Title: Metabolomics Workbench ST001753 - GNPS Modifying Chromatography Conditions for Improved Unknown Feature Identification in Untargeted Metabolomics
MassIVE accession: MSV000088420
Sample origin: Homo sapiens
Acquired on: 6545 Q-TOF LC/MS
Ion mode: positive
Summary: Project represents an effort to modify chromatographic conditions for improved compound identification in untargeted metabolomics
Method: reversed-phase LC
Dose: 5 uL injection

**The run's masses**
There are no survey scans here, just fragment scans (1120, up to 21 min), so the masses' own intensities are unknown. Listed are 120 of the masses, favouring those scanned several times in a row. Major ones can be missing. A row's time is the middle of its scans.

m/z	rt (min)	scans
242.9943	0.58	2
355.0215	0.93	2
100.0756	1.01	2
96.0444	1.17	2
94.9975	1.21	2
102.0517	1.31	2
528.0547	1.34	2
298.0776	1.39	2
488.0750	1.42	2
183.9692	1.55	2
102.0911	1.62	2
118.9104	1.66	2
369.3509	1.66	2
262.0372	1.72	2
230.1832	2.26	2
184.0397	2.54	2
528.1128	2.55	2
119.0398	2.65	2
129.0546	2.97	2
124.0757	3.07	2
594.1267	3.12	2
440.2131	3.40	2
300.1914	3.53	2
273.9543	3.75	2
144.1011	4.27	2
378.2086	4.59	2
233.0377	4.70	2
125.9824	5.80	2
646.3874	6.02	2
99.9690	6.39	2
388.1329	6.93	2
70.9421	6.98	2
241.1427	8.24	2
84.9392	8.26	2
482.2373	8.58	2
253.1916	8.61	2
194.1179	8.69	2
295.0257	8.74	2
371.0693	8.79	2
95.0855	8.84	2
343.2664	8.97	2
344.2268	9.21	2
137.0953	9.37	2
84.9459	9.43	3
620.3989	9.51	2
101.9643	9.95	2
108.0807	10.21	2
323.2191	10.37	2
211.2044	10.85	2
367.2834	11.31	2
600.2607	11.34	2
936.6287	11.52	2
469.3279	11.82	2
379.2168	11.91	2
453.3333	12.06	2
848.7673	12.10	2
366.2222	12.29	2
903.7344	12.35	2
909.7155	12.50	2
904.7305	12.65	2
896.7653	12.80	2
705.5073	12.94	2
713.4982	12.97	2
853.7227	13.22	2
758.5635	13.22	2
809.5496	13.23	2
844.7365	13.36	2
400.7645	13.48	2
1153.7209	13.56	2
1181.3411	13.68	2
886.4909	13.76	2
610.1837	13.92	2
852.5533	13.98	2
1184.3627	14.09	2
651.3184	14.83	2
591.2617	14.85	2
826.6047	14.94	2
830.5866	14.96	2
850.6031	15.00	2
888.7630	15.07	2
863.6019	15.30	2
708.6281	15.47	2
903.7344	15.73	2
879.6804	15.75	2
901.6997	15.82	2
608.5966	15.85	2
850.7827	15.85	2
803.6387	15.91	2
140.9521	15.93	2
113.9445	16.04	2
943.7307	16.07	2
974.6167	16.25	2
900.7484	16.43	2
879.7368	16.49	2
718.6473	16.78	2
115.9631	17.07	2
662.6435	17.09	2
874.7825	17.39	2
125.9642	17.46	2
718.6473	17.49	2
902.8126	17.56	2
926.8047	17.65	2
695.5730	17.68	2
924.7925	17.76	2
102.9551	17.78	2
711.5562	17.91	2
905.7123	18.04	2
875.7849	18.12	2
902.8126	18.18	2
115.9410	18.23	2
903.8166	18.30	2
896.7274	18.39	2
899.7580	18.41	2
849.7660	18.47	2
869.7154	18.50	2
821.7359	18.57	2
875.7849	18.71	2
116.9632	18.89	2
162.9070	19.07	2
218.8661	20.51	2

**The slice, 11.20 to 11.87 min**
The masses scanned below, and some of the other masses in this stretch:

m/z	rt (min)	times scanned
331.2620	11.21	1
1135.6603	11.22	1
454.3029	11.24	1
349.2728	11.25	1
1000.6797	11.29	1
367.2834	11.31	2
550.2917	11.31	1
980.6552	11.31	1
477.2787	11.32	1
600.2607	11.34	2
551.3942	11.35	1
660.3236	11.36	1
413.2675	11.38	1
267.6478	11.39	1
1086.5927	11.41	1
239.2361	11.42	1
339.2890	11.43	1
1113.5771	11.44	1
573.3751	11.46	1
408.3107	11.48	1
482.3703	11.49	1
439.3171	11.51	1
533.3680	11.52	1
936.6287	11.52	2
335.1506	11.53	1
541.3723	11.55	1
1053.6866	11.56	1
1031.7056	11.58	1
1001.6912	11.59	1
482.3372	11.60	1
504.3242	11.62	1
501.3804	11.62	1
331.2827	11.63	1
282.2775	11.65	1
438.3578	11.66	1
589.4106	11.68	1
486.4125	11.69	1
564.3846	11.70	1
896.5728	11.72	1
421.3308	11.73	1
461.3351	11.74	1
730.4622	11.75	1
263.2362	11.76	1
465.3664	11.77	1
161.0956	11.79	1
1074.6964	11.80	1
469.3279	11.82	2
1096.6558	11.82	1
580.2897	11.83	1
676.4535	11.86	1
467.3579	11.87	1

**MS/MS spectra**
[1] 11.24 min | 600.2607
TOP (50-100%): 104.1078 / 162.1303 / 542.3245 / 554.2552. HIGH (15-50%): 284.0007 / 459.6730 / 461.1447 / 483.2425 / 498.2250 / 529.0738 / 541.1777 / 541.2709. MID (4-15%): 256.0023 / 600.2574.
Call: Precursor loses CH2O2 to 554.2552. Small ions: 104.1078 C5H14NO+. Commonly read as 104.1078 (choline), though other structures fit.

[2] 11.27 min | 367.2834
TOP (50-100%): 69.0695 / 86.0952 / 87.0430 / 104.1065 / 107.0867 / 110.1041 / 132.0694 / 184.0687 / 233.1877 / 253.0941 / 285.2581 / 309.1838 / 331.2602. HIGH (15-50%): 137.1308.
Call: Precursor loses 2 H2O to 331.2602. Small ions: 104.1065 C5H14NO+, 87.0430 C4H7O2+, 86.0952 C5H12N+, 69.0695 C5H9+. Commonly read as 104.1065 (choline), 86.0952 (leucine or isoleucine immonium), though other structures fit.

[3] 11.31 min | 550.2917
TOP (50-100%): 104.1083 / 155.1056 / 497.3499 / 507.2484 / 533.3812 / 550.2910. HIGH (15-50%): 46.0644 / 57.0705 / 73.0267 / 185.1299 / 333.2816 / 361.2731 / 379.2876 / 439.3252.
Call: Small ions: 57.0705 C4H9+, 46.0644 C2H8N+.

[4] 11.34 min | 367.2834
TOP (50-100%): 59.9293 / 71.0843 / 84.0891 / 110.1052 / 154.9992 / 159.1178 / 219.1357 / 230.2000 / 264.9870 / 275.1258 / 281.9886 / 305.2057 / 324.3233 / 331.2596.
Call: Small ions: 159.1178 C12H15+, 71.0843 C5H11+.

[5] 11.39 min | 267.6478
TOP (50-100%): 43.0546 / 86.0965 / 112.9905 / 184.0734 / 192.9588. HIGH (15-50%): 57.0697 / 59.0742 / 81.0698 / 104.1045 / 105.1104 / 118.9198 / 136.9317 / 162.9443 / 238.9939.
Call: Small ions: 57.0697 C4H9+, 43.0546 C3H7+.

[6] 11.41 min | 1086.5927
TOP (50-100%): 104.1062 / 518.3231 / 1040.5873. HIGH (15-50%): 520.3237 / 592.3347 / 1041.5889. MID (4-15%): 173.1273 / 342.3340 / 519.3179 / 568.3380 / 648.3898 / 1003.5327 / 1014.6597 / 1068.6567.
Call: Precursor loses CH2O2 to 1040.5873. Small ions: 104.1062 C5H14NO+. Commonly read as 104.1062 (choline), though other structures fit.

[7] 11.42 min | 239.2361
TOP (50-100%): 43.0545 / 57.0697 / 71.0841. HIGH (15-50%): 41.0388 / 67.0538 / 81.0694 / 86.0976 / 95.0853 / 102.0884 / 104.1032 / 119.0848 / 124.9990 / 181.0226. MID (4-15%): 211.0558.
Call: Small ions: 95.0853 C7H11+, 81.0694 C6H9+, 67.0538 C5H7+, 57.0697 C4H9+, 43.0545 C3H7+, 41.0388 C3H5+.

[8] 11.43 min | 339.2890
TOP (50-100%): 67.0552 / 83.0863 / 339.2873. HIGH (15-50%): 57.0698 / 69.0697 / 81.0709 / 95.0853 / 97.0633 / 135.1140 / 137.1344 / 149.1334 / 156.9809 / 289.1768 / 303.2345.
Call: Composition C21H39O3+; not identified further.
Assigned peaks: 339.2873 = C21H39O3+ (precursor) | 149.1334 = C11H17+ loss of C10H22O3 | 95.0853 = C7H11+ | 83.0863 = C6H11+ | 81.0709 = C6H9+ | 69.0697 = C5H9+ | 67.0552 = C5H7+ | 57.0698 = C4H9+

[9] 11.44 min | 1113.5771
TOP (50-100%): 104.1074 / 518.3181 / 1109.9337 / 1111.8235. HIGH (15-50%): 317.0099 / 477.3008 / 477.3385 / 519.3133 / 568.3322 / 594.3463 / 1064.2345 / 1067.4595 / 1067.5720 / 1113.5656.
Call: Precursor loses CH2O2 to 1067.5720. Small ions: 104.1074 C5H14NO+. Commonly read as 104.1074 (choline), though other structures fit.

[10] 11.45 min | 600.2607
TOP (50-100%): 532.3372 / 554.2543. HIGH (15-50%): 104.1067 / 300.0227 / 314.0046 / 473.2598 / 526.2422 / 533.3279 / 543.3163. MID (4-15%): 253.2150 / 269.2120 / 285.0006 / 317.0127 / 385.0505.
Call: Precursor loses CH2O2 to 554.2543. Small ions: 104.1067 C5H14NO+. Commonly read as 104.1067 (choline), though other structures fit.

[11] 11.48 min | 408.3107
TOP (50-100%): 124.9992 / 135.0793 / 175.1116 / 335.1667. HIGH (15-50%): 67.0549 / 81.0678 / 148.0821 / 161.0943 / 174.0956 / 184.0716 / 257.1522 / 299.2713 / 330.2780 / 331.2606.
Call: Small ions: 67.0549 C5H7+.

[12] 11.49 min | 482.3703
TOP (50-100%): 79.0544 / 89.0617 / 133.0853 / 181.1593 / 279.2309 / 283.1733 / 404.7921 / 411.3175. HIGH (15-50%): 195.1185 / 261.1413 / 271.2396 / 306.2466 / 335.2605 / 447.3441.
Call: Best ion formula, uncertain: C24H52NO8+. The call may need more than this one scan.

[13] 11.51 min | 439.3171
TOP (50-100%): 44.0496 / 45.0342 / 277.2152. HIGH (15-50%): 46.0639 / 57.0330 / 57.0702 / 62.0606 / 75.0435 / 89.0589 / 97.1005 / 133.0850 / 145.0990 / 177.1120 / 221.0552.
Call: Candidate ion formulas, none certain: C24H43N2O5+, score 0.51. Assuming C24H43N2O5+: fragment formulas: 277.2152 C18H29O2+, 97.1005 C7H13+, 75.0435 C3H7O2+, 62.0606 C2H8NO+, 57.0702 C4H9+, 57.0330 C3H5O+, 46.0639 C2H8N+, 45.0342 C2H5O+, 44.0496 C2H6N+.

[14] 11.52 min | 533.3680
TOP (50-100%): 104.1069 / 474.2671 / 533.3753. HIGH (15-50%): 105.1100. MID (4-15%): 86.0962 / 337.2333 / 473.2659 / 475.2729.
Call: Small ions: 104.1069 C5H14NO+, 86.0962 C5H12N+. Commonly read as 104.1069 (choline), though other structures fit.

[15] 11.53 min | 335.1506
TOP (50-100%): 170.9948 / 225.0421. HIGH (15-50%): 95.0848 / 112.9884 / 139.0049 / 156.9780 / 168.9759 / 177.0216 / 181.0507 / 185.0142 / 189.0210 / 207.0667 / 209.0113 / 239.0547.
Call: Best ion formula, uncertain: C18H23O6+. The call may need more than this one scan. Much of the strong signal is not assigned to this ion.

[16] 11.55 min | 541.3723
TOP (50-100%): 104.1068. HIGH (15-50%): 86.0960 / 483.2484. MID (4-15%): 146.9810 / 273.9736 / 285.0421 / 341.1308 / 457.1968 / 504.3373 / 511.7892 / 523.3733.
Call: Small ions: 104.1068 C5H14NO+, 86.0960 C5H12N+. Commonly read as 104.1068 (choline), 86.0960 (leucine or isoleucine immonium), though other structures fit.

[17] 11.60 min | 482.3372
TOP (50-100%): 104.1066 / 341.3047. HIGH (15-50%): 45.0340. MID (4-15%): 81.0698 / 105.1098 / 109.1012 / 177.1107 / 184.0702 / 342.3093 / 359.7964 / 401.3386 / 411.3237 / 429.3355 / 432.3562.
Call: Small ions: 109.1012 C8H13+, 104.1066 C5H14NO+, 81.0698 C6H9+, 45.0340 C2H5O+. Commonly read as 104.1066 (choline), though other structures fit. Candidate ion formulas, none certain: C29H44N3O3+, score 0.08.

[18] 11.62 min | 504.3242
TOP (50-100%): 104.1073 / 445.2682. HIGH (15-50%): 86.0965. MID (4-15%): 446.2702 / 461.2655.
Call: Small ions: 104.1073 C5H14NO+, 86.0965 C5H12N+. Commonly read as 104.1073 (choline), 86.0965 (leucine or isoleucine immonium), though other structures fit.

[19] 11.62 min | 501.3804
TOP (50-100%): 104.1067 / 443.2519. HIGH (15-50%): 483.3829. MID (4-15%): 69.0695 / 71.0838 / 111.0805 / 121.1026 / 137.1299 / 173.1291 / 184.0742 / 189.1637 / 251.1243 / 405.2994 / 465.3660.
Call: Small ions: 104.1067 C5H14NO+, 69.0695 C5H9+. Commonly read as 104.1067 (choline), though other structures fit.

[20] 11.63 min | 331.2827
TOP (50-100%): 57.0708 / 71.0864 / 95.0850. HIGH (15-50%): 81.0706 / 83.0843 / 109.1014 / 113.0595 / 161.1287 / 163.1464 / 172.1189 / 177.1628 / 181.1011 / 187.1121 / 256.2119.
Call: Likely the lipid MG 16:0 (C19H38O4, [M+H]+).

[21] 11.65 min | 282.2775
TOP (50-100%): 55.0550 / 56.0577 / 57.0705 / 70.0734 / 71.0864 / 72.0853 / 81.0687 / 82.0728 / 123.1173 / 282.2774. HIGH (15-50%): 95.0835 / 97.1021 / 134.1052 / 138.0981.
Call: Small ions: 123.1173 C9H15+, 71.0864 C5H11+, 57.0705 C4H9+, 55.0550 C4H7+.

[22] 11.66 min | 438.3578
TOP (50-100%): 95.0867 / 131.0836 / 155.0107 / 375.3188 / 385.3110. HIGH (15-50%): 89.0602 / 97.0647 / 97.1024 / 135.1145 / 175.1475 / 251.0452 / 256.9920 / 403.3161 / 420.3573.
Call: Best ion formula, uncertain: C26H48NO4+. Much of the strong signal is not assigned to this ion.

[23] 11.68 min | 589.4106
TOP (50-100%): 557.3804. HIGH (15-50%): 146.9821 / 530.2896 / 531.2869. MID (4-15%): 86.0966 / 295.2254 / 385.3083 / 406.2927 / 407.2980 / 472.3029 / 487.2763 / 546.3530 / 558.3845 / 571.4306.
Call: Precursor loses CH4O to 557.3804. Small ions: 86.0966 C5H12N+.

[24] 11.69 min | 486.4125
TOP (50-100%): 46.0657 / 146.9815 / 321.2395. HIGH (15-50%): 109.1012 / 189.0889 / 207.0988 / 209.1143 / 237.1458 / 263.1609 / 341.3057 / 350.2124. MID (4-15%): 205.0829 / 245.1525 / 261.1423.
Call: Small ions: 109.1012 C8H13+, 46.0657 C2H8N+.

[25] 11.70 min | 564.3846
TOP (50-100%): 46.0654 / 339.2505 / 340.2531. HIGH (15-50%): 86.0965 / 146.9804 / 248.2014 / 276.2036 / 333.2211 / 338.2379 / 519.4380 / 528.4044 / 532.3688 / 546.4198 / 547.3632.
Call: Precursor loses HCl to 528.4044. Small ions: 86.0965 C5H12N+, 46.0654 C2H8N+. Commonly read as 86.0965 (leucine or isoleucine immonium), though other structures fit.

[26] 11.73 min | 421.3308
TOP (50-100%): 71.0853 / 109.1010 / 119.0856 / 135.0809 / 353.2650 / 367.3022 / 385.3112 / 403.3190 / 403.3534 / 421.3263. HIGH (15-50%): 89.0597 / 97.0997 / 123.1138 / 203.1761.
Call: Precursor loses H2O to 403.3190, 2 H2O to 385.3112. Candidate ion formulas, none certain: C26H45O4+, score 0.87. Assuming C26H45O4+: assigned ions: 403.3190 C26H43O3+, 385.3112 C26H41O2+, 135.0809 C9H11O+, 119.0856 C9H11+, 109.1010 C8H13+, 71.0853 C5H11+.

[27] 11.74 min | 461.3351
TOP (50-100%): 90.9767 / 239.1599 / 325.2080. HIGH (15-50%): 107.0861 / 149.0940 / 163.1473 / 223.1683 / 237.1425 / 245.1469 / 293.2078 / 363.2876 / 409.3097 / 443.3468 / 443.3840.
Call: Small ions: 107.0861 C8H11+.

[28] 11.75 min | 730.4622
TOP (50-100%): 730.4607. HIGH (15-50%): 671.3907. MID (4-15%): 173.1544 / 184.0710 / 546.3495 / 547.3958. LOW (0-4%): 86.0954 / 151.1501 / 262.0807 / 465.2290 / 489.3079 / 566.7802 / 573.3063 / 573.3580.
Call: Precursor loses C3H9N to 671.3907. Small ions: 173.1544 C10H21O2+, 86.0954 C5H12N+.

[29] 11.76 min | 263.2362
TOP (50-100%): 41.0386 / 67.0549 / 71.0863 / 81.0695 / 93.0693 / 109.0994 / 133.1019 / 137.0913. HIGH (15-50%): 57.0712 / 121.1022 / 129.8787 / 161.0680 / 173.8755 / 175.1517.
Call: Best ion formula, uncertain: C18H31O+.
Assigned peaks: 133.1019 = C10H13+ loss of C8H18O | 121.1022 = C9H13+ loss of C9H18O | 93.0693 = C7H9+ loss of C11H22O | 81.0695 = C6H9+ loss of C12H22O | 71.0863 = C5H11+ loss of C13H20O | 67.0549 = C5H7+ loss of C13H24O | 41.0386 = C3H5+

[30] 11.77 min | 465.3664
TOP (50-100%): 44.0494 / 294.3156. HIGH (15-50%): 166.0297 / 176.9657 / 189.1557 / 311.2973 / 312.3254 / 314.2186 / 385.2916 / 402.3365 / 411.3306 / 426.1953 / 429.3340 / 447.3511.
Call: Small ions: 44.0494 C2H6N+.

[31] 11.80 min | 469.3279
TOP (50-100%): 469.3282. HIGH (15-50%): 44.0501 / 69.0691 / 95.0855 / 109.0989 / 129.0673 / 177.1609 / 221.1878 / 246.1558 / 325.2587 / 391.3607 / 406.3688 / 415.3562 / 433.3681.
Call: Best ion formula, uncertain: C28H46NaO4+. Another ion of the same compound would help confirm this.

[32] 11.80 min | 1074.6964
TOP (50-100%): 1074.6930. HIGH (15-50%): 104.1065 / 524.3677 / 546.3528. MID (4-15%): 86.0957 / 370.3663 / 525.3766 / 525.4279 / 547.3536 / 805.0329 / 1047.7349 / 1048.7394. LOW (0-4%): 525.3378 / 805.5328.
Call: Small ions: 104.1065 C5H14NO+, 86.0957 C5H12N+. Commonly read as 104.1065 (choline), though other structures fit.

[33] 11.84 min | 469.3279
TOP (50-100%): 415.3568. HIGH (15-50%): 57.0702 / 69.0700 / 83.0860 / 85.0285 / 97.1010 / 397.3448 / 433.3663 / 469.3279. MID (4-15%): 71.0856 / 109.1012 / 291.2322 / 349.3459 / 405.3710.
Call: Best ion formula, uncertain: C28H46NaO4+. Another ion of the same compound would help confirm this.

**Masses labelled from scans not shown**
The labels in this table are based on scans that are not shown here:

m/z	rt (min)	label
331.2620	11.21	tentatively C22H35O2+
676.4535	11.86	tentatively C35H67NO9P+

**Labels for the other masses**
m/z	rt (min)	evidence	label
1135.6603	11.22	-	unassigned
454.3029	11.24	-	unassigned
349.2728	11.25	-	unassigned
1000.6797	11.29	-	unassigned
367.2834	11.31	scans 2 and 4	unassigned
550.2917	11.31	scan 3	unassigned
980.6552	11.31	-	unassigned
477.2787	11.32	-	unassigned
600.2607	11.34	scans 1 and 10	unassigned
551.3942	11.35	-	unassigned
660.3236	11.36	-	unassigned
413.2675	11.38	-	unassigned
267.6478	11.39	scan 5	unassigned
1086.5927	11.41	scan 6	unassigned
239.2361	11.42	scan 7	unassigned
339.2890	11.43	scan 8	C21H39O3+
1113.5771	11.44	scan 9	unassigned
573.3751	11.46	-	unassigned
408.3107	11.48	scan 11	unassigned
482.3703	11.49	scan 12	tentatively C24H52NO8+
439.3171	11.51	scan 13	unassigned
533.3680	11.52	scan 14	unassigned
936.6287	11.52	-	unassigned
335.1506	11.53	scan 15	tentatively C18H23O6+ (the spectrum may be mixed)
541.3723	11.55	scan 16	unassigned
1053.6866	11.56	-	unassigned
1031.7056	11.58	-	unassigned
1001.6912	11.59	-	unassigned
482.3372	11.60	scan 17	unassigned
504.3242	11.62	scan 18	unassigned
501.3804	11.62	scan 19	unassigned
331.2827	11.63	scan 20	likely MG 16:0, C19H38O4 [M+H]+
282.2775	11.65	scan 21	unassigned
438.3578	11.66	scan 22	tentatively C26H48NO4+ (the spectrum may be mixed)
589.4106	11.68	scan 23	unassigned
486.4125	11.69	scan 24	unassigned
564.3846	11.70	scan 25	unassigned
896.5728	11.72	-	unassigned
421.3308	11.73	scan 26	unassigned
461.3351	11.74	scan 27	unassigned
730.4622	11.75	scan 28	unassigned
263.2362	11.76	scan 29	tentatively C18H31O+
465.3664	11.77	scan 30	unassigned
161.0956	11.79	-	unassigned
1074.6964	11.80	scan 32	unassigned
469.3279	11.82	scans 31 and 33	tentatively C28H46NaO4+
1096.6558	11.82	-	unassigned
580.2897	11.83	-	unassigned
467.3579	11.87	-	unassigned